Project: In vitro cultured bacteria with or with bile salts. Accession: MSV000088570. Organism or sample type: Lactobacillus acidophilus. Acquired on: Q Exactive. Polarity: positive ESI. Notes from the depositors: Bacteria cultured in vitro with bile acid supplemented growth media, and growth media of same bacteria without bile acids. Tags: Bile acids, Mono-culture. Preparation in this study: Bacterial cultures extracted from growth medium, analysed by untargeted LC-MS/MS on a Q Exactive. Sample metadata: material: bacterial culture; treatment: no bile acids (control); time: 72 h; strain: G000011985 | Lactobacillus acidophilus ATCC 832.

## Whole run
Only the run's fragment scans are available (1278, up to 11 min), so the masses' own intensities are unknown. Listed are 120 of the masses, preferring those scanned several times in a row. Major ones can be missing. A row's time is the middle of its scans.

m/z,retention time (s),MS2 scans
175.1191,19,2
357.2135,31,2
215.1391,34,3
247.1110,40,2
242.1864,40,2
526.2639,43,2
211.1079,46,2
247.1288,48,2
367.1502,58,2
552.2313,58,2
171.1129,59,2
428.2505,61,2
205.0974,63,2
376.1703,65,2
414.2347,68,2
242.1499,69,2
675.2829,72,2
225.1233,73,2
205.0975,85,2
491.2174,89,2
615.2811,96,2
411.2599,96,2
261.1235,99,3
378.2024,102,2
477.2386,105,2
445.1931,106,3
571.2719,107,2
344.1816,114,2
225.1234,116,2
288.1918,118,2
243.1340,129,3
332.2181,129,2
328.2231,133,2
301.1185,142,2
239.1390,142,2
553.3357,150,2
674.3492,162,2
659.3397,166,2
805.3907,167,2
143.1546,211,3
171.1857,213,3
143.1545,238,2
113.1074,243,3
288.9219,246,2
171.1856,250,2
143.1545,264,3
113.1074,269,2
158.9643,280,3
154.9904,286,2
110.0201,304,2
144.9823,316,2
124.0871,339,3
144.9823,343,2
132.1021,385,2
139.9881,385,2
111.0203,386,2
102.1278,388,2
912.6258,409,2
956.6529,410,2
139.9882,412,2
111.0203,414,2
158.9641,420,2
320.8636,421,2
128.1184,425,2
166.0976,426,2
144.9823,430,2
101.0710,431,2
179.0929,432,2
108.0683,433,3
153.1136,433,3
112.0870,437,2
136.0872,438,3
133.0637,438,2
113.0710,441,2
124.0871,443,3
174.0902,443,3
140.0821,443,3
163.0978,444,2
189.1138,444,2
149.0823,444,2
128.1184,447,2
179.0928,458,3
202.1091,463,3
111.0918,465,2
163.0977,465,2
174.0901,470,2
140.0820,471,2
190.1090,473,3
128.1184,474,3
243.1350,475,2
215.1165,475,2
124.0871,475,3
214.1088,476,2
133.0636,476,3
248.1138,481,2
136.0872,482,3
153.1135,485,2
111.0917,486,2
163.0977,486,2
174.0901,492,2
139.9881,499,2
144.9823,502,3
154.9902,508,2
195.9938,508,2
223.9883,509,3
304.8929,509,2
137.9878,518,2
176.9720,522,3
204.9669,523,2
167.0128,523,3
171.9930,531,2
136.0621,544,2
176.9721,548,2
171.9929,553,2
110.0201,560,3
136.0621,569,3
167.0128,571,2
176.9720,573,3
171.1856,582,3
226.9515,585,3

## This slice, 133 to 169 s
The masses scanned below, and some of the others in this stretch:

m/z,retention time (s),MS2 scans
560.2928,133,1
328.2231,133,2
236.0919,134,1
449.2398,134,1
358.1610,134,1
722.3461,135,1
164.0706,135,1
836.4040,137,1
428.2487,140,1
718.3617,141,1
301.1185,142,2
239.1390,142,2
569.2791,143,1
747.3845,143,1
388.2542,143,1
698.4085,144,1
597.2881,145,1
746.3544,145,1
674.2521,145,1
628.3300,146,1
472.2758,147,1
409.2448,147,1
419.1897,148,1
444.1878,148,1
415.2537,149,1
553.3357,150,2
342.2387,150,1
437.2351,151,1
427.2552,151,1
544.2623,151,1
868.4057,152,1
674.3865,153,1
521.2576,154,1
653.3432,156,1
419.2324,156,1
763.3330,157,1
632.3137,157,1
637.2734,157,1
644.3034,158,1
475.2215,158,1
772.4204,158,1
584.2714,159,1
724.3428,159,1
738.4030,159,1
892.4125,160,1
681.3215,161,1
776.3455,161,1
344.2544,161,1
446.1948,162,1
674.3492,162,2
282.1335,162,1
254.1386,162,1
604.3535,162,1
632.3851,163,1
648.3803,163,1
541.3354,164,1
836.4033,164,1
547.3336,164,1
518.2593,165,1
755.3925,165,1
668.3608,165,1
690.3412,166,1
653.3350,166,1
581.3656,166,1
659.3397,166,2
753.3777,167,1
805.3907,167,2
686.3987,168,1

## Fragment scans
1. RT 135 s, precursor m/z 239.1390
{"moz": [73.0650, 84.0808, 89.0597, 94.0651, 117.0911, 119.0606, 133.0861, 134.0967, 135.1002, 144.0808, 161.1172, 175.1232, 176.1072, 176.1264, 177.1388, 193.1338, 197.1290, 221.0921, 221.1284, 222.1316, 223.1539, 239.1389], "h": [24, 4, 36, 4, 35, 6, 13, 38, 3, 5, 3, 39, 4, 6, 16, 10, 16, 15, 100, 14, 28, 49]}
Ion formula C12H19N2O3+; adduct and structure open. Estimated probability 0.99.
Fragment ions: 73.0650 C4H9O+; 84.0808 C5H10N+; 94.0651 C6H8N+; 117.0911 C6H13O2+; 119.0606 C7H7N2+; 134.0967 C9H12N+; 144.0808 C10H10N+; 175.1232 C11H15N2+ loss of CH2O2 + H2O; 176.1072 C11H14NO+ loss of CH5NO2; 177.1388 C11H17N2+ loss of CH2O3; 193.1338 C11H17N2O+ loss of CH2O2; 197.1290 C10H17N2O2+ loss of C2H2O; 221.1284 C12H17N2O2+ loss of H2O; 239.1389 C12H19N2O3+ precursor

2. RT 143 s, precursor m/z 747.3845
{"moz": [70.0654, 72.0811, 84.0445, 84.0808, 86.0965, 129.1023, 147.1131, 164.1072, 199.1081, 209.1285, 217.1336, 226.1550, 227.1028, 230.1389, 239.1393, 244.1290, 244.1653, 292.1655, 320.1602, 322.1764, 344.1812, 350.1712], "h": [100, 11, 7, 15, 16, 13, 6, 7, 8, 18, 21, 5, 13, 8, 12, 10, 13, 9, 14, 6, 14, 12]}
By mass alone: 164.1072 C10H14NO+, 147.1131 C6H15N2O2+, 129.1023 C6H13N2O+, 86.0965 C5H12N+, 84.0808 C5H10N+, 84.0445 C4H6NO+, 72.0811 C4H10N+, 70.0654 C4H8N+.

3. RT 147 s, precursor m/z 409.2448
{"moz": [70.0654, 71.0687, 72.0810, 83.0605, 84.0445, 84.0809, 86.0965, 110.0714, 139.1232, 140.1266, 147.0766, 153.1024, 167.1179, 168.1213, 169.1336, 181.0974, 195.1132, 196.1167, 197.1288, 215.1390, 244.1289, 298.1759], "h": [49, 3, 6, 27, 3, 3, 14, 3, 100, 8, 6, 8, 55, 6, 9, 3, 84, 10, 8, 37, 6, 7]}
Likely formula C20H32N4O5 ([M+H]+, ion C20H33N4O5+). Estimated probability 0.92.
Fragment ions: 70.0654 C4H8N+; 72.0810 C4H10N+; 83.0605 C4H7N2+; 86.0965 C5H12N+; 139.1232 C8H15N2+; 147.0766 C5H11N2O3+; 153.1024 C8H13N2O+; 167.1179 C9H15N2O+; 169.1336 C9H17N2O+; 195.1132 C10H15N2O2+; 197.1288 C10H17N2O2+; 215.1390 C10H19N2O3+; 244.1289 C10H18N3O4+; 298.1759 C14H24N3O4+
Chance of each structure for C20H32N4O5 [M+H]+: 0.08 CC(C)C(NC(=O)C1CCCN1C(=O)C1CCCN1C(=O)C1CCCN1)C(=O)O (in silico); 0.05 CC(C)C(NC(=O)C1CCCN1C(=O)C1CCCN1)C(=O)N1CCCC1C(=O)O (in silico); 0.87 other

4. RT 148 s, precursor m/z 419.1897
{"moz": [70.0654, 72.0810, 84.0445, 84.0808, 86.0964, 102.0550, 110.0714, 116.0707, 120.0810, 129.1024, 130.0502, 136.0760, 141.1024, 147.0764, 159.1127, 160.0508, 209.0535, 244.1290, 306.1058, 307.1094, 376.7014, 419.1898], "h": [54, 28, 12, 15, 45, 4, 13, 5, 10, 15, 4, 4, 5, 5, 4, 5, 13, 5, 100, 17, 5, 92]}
Likely formula C18H28N4O6 ([M+Na]+, ion C18H28N4NaO6+). Estimated probability 0.92.
Fragment ions: 70.0654 C4H8N+; 72.0810 C4H10N+; 84.0445 C4H6NO+; 84.0808 C5H10N+; 86.0964 C5H12N+; 110.0714 C5H8N3+; 116.0707 C5H10NO2+; 120.0810 C8H10N+; 129.1024 C6H13N2O+; 136.0760 C8H10NO+; 141.1024 C7H13N2O+; 147.0764 C5H11N2O3+; 160.0508 C8H6N3O+; 209.0535 C7H10N2NaO4+; 244.1290 C10H18N3O4+; 306.1058 C12H17N3NaO5+; 419.1898 C18H28N4NaO6+ precursor
Chance of each structure for C18H28N4O6 [M+Na]+: 0.10 CCC(C)C(NC(=O)C1CCCN1C(=O)CNC(=O)C1CCC(=O)N1)C(=O)O (in silico); 0.04 CC(C)CC(NC(=O)C1CCCN1C(=O)CNC(=O)C1CCC(=O)N1)C(=O)O (in silico); 0.86 other

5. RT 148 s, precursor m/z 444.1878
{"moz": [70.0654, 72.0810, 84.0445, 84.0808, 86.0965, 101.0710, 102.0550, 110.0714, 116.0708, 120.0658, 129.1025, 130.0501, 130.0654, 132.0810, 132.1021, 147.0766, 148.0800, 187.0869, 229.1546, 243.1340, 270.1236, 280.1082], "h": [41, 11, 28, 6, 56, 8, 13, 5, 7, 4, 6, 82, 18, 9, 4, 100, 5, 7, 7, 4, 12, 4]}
Likely formula C21H25N5O6 ([M+H]+, ion C21H26N5O6+). Estimated probability 0.96. Class: Carboxylic acids and derivatives.
Fragment ions: 70.0654 C4H8N+; 72.0810 C4H10N+; 84.0445 C4H6NO+; 84.0808 C5H10N+; 86.0965 C5H12N+; 101.0710 C4H9N2O+; 102.0550 C4H8NO2+; 110.0714 C5H8N3+; 116.0708 C5H10NO2+; 120.0658 C4H10NO3+; 129.1025 C6H13N2O+; 130.0501 C5H8NO3+; 130.0654 C9H8N+; 132.0810 C9H10N+; 132.1021 C6H14NO2+; 147.0766 C5H11N2O3+; 187.0869 C11H11N2O+; 229.1546 C11H21N2O3+; 243.1340 C11H19N2O4+; 270.1236 C15H16N3O2+; 280.1082 C16H14N3O2+
Chance of each structure for C21H25N5O6 [M+H]+: 0.19 NC(=O)CCC(NC(=O)C(Cc1c[nH]c2ccccc12)NC(=O)C1CCC(=O)N1)C(=O)O (in silico); 0.81 other

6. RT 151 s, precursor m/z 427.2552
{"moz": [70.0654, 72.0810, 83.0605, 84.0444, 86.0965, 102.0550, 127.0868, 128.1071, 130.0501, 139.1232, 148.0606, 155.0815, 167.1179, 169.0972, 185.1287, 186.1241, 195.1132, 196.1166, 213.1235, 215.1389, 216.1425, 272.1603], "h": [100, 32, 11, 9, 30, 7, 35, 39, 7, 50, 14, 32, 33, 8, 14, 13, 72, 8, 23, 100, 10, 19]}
Likely formula C20H34N4O6 ([M+H]+, ion C20H35N4O6+). Estimated probability 0.86. Class: Polypeptides.
Fragment ions: 70.0654 C4H8N+; 72.0810 C4H10N+; 83.0605 C4H7N2+; 84.0444 C4H6NO+; 86.0965 C5H12N+; 102.0550 C4H8NO2+; 127.0868 C6H11N2O+; 128.1071 C7H14NO+; 130.0501 C5H8NO3+; 139.1232 C8H15N2+; 148.0606 C5H10NO4+; 155.0815 C7H11N2O2+; 167.1179 C9H15N2O+; 169.0972 C8H13N2O2+; 185.1287 C9H17N2O2+; 186.1241 C8H16N3O2+; 195.1132 C10H15N2O2+; 213.1235 C10H17N2O3+; 215.1389 C10H19N2O3+; 272.1603 C12H22N3O4+
Chance of each structure for C20H34N4O6 [M+H]+: 0.12 CC(=O)NC(CC(C)C)C(=O)NCC(=O)N1CCCC1C(=O)NC(C(=O)O)C(C)C (in silico); 0.88 other

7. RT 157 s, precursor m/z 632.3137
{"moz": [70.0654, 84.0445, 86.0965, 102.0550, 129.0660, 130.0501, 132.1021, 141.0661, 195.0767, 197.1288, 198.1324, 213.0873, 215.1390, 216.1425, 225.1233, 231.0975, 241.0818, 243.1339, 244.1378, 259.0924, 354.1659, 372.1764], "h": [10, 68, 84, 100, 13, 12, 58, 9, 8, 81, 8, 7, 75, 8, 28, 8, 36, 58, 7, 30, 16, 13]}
Likely formula C27H45N5O12 ([M+H]+, ion C27H46N5O12+). Estimated probability 0.98.
Fragment ions: 70.0654 C4H8N+; 84.0445 C4H6NO+; 86.0965 C5H12N+; 102.0550 C4H8NO2+; 129.0660 C5H9N2O2+; 130.0501 C5H8NO3+; 132.1021 C6H14NO2+; 141.0661 C6H9N2O2+; 195.0767 C9H11N2O3+; 197.1288 C10H17N2O2+; 213.0873 C9H13N2O4+; 215.1390 C10H19N2O3+; 225.1233 C11H17N2O3+; 231.0975 C9H15N2O5+; 241.0818 C10H13N2O5+; 243.1339 C11H19N2O4+; 259.0924 C10H15N2O6+; 354.1659 C16H24N3O6+; 372.1764 C16H26N3O7+

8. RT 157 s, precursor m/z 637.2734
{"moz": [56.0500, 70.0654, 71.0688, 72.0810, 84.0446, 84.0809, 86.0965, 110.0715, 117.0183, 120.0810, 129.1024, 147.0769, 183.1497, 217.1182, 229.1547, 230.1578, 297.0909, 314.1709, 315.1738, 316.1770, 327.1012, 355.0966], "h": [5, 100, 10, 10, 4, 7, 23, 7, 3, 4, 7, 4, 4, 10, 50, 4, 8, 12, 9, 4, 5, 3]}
Level 4: C23H43F2N4O14+.
Fragment ions: 56.0500 C3H6N+; 70.0654 C4H8N+; 72.0810 C4H10N+; 84.0809 C5H10N+; 86.0965 C5H12N+; 110.0715 C5H8N3+; 129.1024 C6H13N2O+; 147.0769 C5H11N2O3+; 183.1497 C10H19N2O+; 217.1182 C9H17N2O4+; 229.1547 C11H21N2O3+; 297.0909 C21H13O2+

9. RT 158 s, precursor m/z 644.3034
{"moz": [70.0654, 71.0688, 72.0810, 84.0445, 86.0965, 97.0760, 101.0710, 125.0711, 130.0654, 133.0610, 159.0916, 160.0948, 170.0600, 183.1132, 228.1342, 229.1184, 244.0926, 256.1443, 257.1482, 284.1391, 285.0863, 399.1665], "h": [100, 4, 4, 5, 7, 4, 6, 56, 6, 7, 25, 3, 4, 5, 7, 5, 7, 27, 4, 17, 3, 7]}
Likely formula C30H41N7O9 ([M+H]+, ion C30H42N7O9+). Estimated probability 0.91.
Fragment ions: 70.0654 C4H8N+; 72.0810 C4H10N+; 84.0445 C4H6NO+; 86.0965 C5H12N+; 101.0710 C4H9N2O+; 125.0711 C6H9N2O+; 130.0654 C9H8N+; 133.0610 C4H9N2O3+; 159.0916 C10H11N2+; 170.0600 C11H8NO+; 183.1132 C9H15N2O2+; 228.1342 C10H18N3O3+; 229.1184 C10H17N2O4+; 244.0926 C9H14N3O5+; 256.1443 C15H18N3O+; 284.1391 C16H18N3O2+
Chance of each structure for C30H41N7O9 [M+H]+: 0.19 CC(C)C(NC(=O)C(CCC(N)=O)NC(=O)C(CC(=O)O)NC(=O)C(Cc1c[nH]c2ccccc12)NC(=O)C1CCCN1)C(=O)O (in silico); 0.81 other

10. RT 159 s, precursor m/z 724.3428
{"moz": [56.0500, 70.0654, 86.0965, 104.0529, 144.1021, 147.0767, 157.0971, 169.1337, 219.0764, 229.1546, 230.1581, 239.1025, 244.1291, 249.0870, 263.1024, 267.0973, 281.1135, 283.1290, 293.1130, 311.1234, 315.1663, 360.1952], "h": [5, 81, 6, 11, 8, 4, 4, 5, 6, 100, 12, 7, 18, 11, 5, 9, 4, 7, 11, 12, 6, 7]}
By mass alone: 169.1337 C9H17N2O+, 144.1021 C7H14NO2+, 86.0965 C5H12N+, 70.0654 C4H8N+, 56.0500 C3H6N+.

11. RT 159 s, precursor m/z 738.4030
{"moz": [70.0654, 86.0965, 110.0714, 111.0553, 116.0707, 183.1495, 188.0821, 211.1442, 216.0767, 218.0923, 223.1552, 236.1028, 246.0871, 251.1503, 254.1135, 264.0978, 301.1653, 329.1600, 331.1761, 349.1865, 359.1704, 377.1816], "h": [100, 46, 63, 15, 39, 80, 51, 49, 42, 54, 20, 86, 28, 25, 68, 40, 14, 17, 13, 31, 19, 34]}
Likely formula C34H55N7O11 ([M+H]+, ion C34H56N7O11+). A better scan would help confirm this. Estimated probability 0.71.
Fragment ions: 70.0654 C4H8N+; 86.0965 C5H12N+; 110.0714 C5H8N3+; 111.0553 C5H7N2O+; 116.0707 C5H10NO2+; 183.1495 C10H19N2O+; 188.0821 C10H10N3O+; 211.1442 C11H19N2O2+; 216.0767 C11H10N3O2+; 218.0923 C11H12N3O2+; 236.1028 C11H14N3O3+; 246.0871 C12H12N3O3+; 251.1503 C12H19N4O2+; 254.1135 C11H16N3O4+; 264.0978 C12H14N3O4+; 329.1600 C16H25O7+; 359.1704 C17H27O8+

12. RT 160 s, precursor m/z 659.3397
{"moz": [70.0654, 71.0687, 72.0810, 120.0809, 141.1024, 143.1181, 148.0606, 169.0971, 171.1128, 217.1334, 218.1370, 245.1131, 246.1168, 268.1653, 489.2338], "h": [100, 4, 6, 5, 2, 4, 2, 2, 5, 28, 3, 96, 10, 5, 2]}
Likely CC(NC(=O)C(N)C(C)C)C(=O)N1CCCC1C(=O)NC(Cc1ccccc1)C(=O)N1CCCC1C(=O)NC(CCC(=O)O)C(=O)O or a close isomer (C32H46N6O9, [M+H]+). Estimated probability 0.74. Class: Carboxylic acids and derivatives.
Fragment ions: 70.0654 C4H8N+; 72.0810 C4H10N+; 120.0809 C8H10N+; 171.1128 C8H15N2O2+; 217.1334 C13H17N2O+; 245.1131 C10H17N2O5+; 268.1653 C13H22N3O3+

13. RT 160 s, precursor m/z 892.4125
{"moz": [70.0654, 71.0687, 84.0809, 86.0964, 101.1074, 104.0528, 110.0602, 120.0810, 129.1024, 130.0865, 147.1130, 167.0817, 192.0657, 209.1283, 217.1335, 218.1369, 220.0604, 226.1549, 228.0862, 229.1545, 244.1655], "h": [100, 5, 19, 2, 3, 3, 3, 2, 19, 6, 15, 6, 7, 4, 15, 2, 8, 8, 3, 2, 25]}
By mass alone: 167.0817 C8H11N2O2+, 147.1130 C6H15N2O2+, 130.0865 C6H12NO2+, 129.1024 C6H13N2O+, 84.0809 C5H10N+, 70.0654 C4H8N+.

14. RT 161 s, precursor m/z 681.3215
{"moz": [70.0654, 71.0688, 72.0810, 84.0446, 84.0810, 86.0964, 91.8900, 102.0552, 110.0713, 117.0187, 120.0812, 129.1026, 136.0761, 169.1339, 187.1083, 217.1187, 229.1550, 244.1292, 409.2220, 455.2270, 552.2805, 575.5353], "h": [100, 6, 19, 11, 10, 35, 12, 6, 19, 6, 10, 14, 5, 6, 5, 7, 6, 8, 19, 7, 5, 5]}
[M+Na]+ of C32H46N6O9; a weak lead is CC(NC(=O)C(N)C(C)C)C(=O)N1CCCC1C(=O)NC(Cc1ccccc1)C(=O)N1CCCC1C(=O)NC(CCC(=O)O)C(=O)O or something close to it. Estimated probability 0.69. Class: Carboxylic acids and derivatives. Another ion of the same compound would help confirm this.
Fragment ions: 70.0654 C4H8N+; 72.0810 C4H10N+; 84.0446 C4H6NO+; 84.0810 C5H10N+; 86.0964 C5H12N+; 102.0552 C4H8NO2+; 110.0713 C5H8N3+; 120.0812 C8H10N+; 129.1026 C6H13N2O+; 136.0761 C8H10NO+; 169.1339 C9H17N2O+; 187.1083 C8H15N2O3+; 217.1187 C9H17N2O4+; 229.1550 C11H21N2O3+; 244.1292 C10H18N3O4+; 552.2805 C27H39N5NaO6+

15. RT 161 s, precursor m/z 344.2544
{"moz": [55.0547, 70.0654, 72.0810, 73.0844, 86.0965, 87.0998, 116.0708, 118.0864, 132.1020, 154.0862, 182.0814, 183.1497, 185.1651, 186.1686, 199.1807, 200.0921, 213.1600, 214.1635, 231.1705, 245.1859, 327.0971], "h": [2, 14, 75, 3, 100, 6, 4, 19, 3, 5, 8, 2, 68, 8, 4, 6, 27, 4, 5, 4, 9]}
Likely formula C17H33N3O4 ([M+H]+, ion C17H34N3O4+). Estimated probability 0.97.
Fragment ions: 70.0654 C4H8N+; 72.0810 C4H10N+; 86.0965 C5H12N+; 118.0864 C5H12NO2+; 154.0862 C8H12NO2+; 182.0814 C9H12NO3+; 185.1651 C10H21N2O+; 199.1807 C11H23N2O+; 200.0921 C9H14NO4+; 213.1600 C11H21N2O2+; 231.1705 C11H23N2O3+; 245.1859 C12H25N2O3+ loss of C5H9NO
Chance of each structure for C17H33N3O4 [M+H]+: 0.06 Val-Ile-Ile, CCC(C)C(NC(=O)C(NC(=O)C(N)C(C)C)C(C)CC)C(=O)O; 0.04 Val-Ile-Leu, CCC(C)C(NC(=O)C(N)C(C)C)C(=O)NC(CC(C)C)C(=O)O; 0.03 Val-Leu-Ile, CCC(C)C(NC(=O)C(CC(C)C)NC(=O)C(N)C(C)C)C(=O)O; 0.87 other

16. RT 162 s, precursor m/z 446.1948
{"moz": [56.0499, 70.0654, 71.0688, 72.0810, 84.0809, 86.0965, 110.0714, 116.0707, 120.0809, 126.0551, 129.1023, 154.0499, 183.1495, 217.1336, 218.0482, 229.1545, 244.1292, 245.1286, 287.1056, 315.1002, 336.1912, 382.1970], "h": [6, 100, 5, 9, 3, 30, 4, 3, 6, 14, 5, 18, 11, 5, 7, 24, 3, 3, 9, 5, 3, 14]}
Likely formula C19H31N3O7S ([M+H]+, ion C19H32N3O7S+). Estimated probability 0.93.
Fragment ions: 56.0499 C3H6N+; 70.0654 C4H8N+; 72.0810 C4H10N+; 86.0965 C5H12N+; 110.0714 C5H8N3+; 120.0809 C8H10N+; 126.0551 C6H8NO2+; 129.1023 C6H13N2O+; 154.0499 C7H8NO3+; 183.1495 C10H19N2O+; 217.1336 C13H17N2O+; 218.0482 C8H12NO4S+; 229.1545 C11H21N2O3+; 287.1056 C12H19N2O4S+; 382.1970 C18H28N3O6+ loss of CH4OS

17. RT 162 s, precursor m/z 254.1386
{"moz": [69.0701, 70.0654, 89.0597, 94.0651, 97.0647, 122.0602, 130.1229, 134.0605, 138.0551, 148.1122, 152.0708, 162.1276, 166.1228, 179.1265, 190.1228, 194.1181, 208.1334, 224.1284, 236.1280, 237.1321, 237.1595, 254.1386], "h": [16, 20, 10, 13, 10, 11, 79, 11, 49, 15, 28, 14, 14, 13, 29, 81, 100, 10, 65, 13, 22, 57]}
Ion formula C13H20NO4+; adduct and structure open. Estimated probability 1.00.
Fragment ions: 69.0701 C5H9+; 70.0654 C4H8N+; 89.0597 C4H9O2+; 94.0651 C6H8N+; 97.0647 C6H9O+; 122.0602 C7H8NO+; 130.1229 C7H16NO+; 134.0605 C8H8NO+; 138.0551 C7H8NO2+; 148.1122 C10H14N+; 152.0708 C8H10NO2+; 162.1276 C11H16N+ loss of C2H4O4; 166.1228 C10H16NO+ loss of C3H4O3; 190.1228 C12H16NO+ loss of CH2O2 + H2O; 194.1181 C11H16NO2+ loss of C2H4O2; 208.1334 C12H18NO2+ loss of CH2O2; 224.1284 C12H18NO3+ loss of CH2O; 236.1280 C13H18NO3+ loss of H2O; 254.1386 C13H20NO4+ precursor

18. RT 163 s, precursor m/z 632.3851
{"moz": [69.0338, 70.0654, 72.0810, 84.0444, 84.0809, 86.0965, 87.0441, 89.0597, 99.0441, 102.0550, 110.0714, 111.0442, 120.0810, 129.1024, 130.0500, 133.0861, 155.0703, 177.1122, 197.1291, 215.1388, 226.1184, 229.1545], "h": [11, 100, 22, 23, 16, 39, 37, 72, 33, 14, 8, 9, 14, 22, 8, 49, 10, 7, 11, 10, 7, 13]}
Tentative composition C28H58NO14+. The call may need more than this one scan. Estimated probability 0.58.
Fragment ions: 69.0338 C4H5O+; 87.0441 C4H7O2+; 89.0597 C4H9O2+; 99.0441 C5H7O2+; 111.0442 C6H7O2+; 133.0861 C6H13O3+; 155.0703 C8H11O3+; 177.1122 C8H17O4+

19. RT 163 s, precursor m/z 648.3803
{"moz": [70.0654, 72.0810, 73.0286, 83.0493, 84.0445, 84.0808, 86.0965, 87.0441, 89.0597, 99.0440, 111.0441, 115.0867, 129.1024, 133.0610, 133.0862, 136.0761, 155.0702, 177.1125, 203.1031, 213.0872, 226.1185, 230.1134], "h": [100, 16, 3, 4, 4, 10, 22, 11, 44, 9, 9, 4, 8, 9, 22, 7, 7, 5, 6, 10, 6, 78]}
Ion formula C28H58NO15+; adduct and structure open. A better scan would help confirm this. Estimated probability 0.94.
Fragment ions: 83.0493 C5H7O+; 87.0441 C4H7O2+; 89.0597 C4H9O2+; 99.0440 C5H7O2+; 111.0441 C6H7O2+; 133.0862 C6H13O3+; 155.0702 C8H11O3+; 177.1125 C8H17O4+

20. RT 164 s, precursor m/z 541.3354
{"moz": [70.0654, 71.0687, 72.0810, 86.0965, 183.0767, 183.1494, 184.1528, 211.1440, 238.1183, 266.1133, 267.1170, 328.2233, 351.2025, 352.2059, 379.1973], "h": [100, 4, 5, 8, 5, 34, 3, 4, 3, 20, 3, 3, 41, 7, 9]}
By mass alone: 86.0965 C5H12N+, 72.0810 C4H10N+, 70.0654 C4H8N+.

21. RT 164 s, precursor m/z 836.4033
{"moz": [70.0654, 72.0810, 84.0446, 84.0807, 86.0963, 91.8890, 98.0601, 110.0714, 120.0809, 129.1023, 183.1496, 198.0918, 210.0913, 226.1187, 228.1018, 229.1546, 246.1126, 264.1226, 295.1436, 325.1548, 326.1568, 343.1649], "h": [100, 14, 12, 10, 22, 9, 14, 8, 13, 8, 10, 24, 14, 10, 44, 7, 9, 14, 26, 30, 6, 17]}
By mass alone: 129.1023 C6H13N2O+, 120.0809 C8H10N+, 110.0714 C5H8N3+, 98.0601 C5H8NO+, 86.0963 C5H12N+, 84.0807 C5H10N+, 84.0446 C4H6NO+, 72.0810 C4H10N+, 70.0654 C4H8N+.

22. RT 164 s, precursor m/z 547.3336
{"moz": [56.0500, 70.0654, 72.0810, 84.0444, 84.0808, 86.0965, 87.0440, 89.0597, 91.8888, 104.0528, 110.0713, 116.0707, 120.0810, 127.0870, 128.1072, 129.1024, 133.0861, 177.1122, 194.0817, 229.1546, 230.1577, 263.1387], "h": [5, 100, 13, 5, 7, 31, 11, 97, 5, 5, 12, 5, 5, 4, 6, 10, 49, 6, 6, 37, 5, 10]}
Ranked ion formulas (unconfirmed): C23H49F2N4O6S+ 0.86; C25H47N4O9+ 0.13. Under C23H49F2N4O6S+: assigned product ions: 229.1546 C11H21N2O3+, 129.1024 C6H13N2O+, 128.1072 C7H14NO+, 127.0870 C6H11N2O+, 120.0810 C8H10N+, 116.0707 C5H10NO2+, 110.0713 C5H8N3+, 104.0528 C4H10NS+, 87.0440 C4H7O2+, 86.0965 C5H12N+, 84.0808 C5H10N+, 84.0444 C4H6NO+, 72.0810 C4H10N+, 70.0654 C4H8N+, 56.0500 C3H6N+.

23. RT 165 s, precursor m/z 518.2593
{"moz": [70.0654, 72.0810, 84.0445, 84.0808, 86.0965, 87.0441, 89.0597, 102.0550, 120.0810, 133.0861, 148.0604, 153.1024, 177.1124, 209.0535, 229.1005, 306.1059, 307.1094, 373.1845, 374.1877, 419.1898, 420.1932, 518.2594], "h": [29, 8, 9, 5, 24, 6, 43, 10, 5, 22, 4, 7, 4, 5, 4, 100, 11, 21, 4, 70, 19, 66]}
Likely formula C23H37N5O7 ([M+Na]+, ion C23H37N5NaO7+). Estimated probability 0.74.
Fragment ions: 70.0654 C4H8N+; 72.0810 C4H10N+; 84.0445 C4H6NO+; 84.0808 C5H10N+; 86.0965 C5H12N+; 87.0441 C4H7O2+; 89.0597 C4H9O2+; 102.0550 C4H8NO2+; 120.0810 C8H10N+; 133.0861 C6H13O3+; 153.1024 C8H13N2O+; 177.1124 C8H17O4+; 209.0535 C7H10N2NaO4+; 229.1005 C18H13+; 306.1059 C12H17N3NaO5+; 373.1845 C17H26N4NaO4+; 419.1898 C18H28N4NaO6+ loss of C5H9NO; 518.2594 C23H37N5NaO7+ precursor

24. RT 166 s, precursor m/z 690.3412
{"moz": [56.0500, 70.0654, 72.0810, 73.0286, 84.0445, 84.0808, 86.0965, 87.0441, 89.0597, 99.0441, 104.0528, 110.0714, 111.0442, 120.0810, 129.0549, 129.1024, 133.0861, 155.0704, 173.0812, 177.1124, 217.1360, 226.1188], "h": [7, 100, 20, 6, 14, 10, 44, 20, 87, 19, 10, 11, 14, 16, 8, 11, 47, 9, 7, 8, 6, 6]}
Likely formula C30H49N7O10 ([M+Na]+, ion C30H49N7NaO10+). Another ion of the same compound would help confirm this. Estimated probability 0.83.
Fragment ions: 56.0500 C3H6N+; 70.0654 C4H8N+; 72.0810 C4H10N+; 73.0286 C3H5O2+; 84.0445 C4H6NO+; 84.0808 C5H10N+; 86.0965 C5H12N+; 87.0441 C4H7O2+; 89.0597 C4H9O2+; 99.0441 C5H7O2+; 110.0714 C5H8N3+; 111.0442 C6H7O2+; 120.0810 C8H10N+; 129.0549 C6H9O3+; 129.1024 C6H13N2O+; 133.0861 C6H13O3+; 155.0704 C8H11O3+; 173.0812 C8H13O4+; 177.1124 C8H17O4+; 226.1188 C10H16N3O3+

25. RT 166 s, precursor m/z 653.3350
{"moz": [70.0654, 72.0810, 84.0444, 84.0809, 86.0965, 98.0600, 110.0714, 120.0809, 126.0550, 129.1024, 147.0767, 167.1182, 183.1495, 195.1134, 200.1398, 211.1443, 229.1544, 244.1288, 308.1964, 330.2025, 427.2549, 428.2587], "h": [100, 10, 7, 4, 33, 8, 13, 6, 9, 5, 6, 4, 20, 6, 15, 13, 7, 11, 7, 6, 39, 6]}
By mass alone: 147.0767 C5H11N2O3+, 129.1024 C6H13N2O+, 126.0550 C6H8NO2+, 120.0809 C8H10N+, 110.0714 C5H8N3+, 98.0600 C5H8NO+, 86.0965 C5H12N+, 84.0444 C4H6NO+, 72.0810 C4H10N+, 70.0654 C4H8N+. Ranked ion formulas (unconfirmed): C26H49N6O13+ 0.10.

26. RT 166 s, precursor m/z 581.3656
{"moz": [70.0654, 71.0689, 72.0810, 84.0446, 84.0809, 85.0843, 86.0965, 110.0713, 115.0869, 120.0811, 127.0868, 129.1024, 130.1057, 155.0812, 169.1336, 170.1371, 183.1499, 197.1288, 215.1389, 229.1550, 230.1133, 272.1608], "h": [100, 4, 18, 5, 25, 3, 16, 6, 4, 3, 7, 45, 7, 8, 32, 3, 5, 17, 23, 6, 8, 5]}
[M+H]+ of C28H48N6O7; a weak lead is CC(C)CC(NC(=O)C(NC(=O)C1CCCN1)C(C)C)C(=O)NCC(=O)N1CCCC1C(=O)NC(C(=O)O)C(C)C or something close to it. Estimated probability 0.51.
Fragment ions: 70.0654 C4H8N+; 72.0810 C4H10N+; 84.0446 C4H6NO+; 84.0809 C5H10N+; 86.0965 C5H12N+; 110.0713 C5H8N3+; 127.0868 C6H11N2O+; 129.1024 C6H13N2O+; 155.0812 C7H11N2O2+; 169.1336 C9H17N2O+; 183.1499 C10H19N2O+; 197.1288 C10H17N2O2+; 215.1389 C10H19N2O3+; 229.1550 C11H21N2O3+; 230.1133 C9H16N3O4+; 272.1608 C12H22N3O4+
Chance of each structure for C28H48N6O7 [M+H]+: 0.42 CC(C)CC(NC(=O)C(NC(=O)C1CCCN1)C(C)C)C(=O)NCC(=O)N1CCCC1C(=O)NC(C(=O)O)C(C)C; 0.58 other

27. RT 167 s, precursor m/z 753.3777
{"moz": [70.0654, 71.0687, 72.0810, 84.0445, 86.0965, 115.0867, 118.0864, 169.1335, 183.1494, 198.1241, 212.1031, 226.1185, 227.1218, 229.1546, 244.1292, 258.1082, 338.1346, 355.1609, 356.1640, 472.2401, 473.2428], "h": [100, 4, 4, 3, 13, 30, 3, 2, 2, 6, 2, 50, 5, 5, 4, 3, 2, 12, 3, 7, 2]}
Likely formula C33H52N8O12 ([M+H]+, ion C33H53N8O12+). Estimated probability 0.77.
Fragment ions: 70.0654 C4H8N+; 86.0965 C5H12N+; 115.0867 C5H11N2O+; 198.1241 C9H16N3O2+; 226.1185 C10H16N3O3+; 229.1546 C11H21N2O3+
Chance of each structure for C33H52N8O12 [M+H]+: 0.06 CC(C)CC(NC(=O)CNC(=O)C1CCC(=O)N1)C(=O)N1CCCC1C(=O)NC(CCC(N)=O)C(=O)NC(CCC(=O)O)C(=O)NC(C(=O)O)C(C)C (in silico); 0.04 CCC(C)C(NC(=O)CNC(=O)C1CCC(=O)N1)C(=O)N1CCCC1C(=O)NC(CCC(N)=O)C(=O)NC(CCC(=O)O)C(=O)NC(C(=O)O)C(C)C (in silico); 0.90 other

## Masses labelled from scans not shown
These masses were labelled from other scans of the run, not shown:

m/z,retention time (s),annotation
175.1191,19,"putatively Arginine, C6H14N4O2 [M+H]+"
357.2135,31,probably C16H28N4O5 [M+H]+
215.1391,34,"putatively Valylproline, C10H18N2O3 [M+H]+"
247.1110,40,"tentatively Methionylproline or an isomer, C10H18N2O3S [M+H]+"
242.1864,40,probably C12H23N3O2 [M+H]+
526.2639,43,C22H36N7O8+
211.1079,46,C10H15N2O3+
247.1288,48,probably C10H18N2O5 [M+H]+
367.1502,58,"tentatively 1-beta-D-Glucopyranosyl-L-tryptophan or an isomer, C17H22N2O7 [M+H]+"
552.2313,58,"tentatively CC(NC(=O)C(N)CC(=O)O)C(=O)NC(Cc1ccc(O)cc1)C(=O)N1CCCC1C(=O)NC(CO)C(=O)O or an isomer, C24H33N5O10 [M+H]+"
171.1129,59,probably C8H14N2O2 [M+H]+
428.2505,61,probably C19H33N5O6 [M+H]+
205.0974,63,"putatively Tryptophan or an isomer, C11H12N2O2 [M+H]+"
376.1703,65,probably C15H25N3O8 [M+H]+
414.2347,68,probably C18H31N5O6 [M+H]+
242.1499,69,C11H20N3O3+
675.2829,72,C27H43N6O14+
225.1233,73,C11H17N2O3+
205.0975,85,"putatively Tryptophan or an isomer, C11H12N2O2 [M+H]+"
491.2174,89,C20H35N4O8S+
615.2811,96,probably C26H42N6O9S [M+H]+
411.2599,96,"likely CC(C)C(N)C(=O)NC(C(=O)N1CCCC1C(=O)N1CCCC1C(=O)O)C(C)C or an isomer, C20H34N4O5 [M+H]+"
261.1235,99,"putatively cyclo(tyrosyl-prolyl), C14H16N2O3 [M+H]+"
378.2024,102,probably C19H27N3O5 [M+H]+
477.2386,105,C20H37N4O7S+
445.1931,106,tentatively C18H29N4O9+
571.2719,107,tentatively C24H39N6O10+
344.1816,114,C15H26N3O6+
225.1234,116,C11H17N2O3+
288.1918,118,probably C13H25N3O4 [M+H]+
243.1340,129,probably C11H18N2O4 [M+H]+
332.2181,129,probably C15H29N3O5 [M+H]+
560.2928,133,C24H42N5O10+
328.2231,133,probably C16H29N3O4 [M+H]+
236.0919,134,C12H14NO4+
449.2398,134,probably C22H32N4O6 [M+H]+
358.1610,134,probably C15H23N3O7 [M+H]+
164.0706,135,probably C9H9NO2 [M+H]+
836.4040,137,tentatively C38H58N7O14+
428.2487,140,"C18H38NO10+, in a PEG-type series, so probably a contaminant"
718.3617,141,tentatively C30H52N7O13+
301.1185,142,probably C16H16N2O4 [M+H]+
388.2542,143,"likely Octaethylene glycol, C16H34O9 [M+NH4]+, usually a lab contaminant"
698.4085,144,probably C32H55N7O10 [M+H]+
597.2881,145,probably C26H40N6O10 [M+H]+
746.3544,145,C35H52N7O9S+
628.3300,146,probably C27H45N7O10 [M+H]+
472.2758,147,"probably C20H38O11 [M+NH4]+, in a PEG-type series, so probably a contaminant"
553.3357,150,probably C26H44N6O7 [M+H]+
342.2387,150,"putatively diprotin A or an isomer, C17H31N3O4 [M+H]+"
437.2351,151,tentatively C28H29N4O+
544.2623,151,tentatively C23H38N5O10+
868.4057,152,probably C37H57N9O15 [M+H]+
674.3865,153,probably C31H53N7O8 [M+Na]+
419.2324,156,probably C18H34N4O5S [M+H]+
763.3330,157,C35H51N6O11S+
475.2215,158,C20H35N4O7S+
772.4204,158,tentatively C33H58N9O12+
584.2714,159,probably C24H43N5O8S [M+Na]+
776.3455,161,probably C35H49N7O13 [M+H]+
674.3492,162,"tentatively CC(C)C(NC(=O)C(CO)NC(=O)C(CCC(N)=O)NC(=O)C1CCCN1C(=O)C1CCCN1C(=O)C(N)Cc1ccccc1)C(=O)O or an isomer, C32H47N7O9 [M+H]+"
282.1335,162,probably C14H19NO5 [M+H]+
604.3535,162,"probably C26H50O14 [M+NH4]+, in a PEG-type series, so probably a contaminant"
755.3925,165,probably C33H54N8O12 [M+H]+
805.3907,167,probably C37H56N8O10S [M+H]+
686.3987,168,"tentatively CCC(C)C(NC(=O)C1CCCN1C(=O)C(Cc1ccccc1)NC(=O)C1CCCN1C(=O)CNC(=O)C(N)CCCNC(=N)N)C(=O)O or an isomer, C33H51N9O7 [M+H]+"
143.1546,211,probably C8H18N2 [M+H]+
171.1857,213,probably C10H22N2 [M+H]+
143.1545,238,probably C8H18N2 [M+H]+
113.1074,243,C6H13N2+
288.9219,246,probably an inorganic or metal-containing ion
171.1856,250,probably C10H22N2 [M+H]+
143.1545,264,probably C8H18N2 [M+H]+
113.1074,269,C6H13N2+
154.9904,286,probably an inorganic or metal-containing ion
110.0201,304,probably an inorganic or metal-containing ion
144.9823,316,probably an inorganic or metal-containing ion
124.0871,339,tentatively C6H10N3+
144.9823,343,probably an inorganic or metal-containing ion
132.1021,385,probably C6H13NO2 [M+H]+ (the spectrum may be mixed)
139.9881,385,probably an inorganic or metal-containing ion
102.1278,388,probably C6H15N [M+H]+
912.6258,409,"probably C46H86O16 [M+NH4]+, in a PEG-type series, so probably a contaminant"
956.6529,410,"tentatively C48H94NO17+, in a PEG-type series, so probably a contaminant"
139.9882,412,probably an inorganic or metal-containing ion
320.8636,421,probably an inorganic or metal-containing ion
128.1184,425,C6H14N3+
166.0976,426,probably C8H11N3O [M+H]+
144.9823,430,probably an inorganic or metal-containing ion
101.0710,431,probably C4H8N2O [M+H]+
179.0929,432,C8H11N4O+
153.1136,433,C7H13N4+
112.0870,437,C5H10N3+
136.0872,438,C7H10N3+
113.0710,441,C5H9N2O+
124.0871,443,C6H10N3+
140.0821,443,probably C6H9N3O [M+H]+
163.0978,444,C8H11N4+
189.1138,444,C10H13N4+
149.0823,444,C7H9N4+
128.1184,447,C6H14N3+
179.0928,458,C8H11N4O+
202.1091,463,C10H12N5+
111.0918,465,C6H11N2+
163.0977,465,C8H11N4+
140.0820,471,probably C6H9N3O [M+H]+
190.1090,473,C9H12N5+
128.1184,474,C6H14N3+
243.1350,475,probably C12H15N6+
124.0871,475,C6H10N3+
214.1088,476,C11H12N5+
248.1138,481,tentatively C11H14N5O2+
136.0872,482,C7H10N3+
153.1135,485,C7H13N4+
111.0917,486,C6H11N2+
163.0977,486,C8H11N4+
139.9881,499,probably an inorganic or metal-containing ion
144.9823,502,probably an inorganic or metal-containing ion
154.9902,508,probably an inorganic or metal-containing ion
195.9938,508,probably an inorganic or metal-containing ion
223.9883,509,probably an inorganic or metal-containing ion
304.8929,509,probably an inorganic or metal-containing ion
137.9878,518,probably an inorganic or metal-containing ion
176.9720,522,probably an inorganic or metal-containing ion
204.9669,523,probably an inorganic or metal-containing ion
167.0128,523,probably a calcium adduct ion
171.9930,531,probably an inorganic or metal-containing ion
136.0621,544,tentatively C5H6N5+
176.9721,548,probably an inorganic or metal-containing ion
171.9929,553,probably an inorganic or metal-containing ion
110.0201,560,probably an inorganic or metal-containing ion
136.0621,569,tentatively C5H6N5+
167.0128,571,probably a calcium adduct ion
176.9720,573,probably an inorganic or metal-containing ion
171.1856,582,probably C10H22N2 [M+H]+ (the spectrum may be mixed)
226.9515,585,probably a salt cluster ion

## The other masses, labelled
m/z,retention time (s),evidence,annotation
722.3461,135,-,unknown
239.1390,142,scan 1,C12H19N2O3+
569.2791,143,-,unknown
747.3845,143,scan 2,unknown
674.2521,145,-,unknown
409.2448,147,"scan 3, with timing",probably [M+H-H2O]+ of the molecule that gives 427.2552 (C20H34N4O6)
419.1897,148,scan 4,probably C18H28N4O6 [M+Na]+
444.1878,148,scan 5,probably C21H25N5O6 [M+H]+
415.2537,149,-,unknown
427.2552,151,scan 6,probably C20H34N4O6 [M+H]+
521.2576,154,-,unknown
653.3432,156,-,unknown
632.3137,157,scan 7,probably C27H45N5O12 [M+H]+
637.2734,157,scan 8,C23H43F2N4O14+
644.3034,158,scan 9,probably C30H41N7O9 [M+H]+
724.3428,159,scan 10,unknown
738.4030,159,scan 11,probably C34H55N7O11 [M+H]+
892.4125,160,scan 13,unknown
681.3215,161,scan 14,"tentatively CC(NC(=O)C(N)C(C)C)C(=O)N1CCCC1C(=O)NC(Cc1ccccc1)C(=O)N1CCCC1C(=O)NC(CCC(=O)O)C(=O)O or an isomer, C32H46N6O9 [M+Na]+"
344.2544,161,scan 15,probably C17H33N3O4 [M+H]+
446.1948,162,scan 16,probably C19H31N3O7S [M+H]+
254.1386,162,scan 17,C13H20NO4+
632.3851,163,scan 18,tentatively C28H58NO14+
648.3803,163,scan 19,"probably C28H58NO15+, in a PEG-type series, so probably a contaminant"
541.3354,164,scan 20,unknown
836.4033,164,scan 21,unknown
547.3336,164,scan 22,unknown
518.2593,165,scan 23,probably C23H37N5O7 [M+Na]+
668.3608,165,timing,probably [M+H]+ of the molecule that gives 690.3412 (C30H49N7O10)
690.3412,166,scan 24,probably C30H49N7O10 [M+Na]+
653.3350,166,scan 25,unknown
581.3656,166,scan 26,"tentatively CC(C)CC(NC(=O)C(NC(=O)C1CCCN1)C(C)C)C(=O)NCC(=O)N1CCCC1C(=O)NC(C(=O)O)C(C)C or an isomer, C28H48N6O7 [M+H]+"
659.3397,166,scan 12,"likely CC(NC(=O)C(N)C(C)C)C(=O)N1CCCC1C(=O)NC(Cc1ccccc1)C(=O)N1CCCC1C(=O)NC(CCC(=O)O)C(=O)O or an isomer, C32H46N6O9 [M+H]+"
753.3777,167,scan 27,probably C33H52N8O12 [M+H]+
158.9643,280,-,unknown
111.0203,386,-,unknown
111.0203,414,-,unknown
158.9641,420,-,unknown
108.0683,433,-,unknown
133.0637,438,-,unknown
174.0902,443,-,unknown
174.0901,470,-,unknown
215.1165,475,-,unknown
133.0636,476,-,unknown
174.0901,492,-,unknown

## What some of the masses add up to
- At 151 s, 2 masses probably come from one molecule, C20H34N4O6: 427.2552 [M+H]+ and 409.2448 [M+H-H2O]+.
- At 166 s, 2 masses probably come from one molecule, C30H49N7O10: 690.3412 [M+Na]+ and 668.3608 [M+H]+.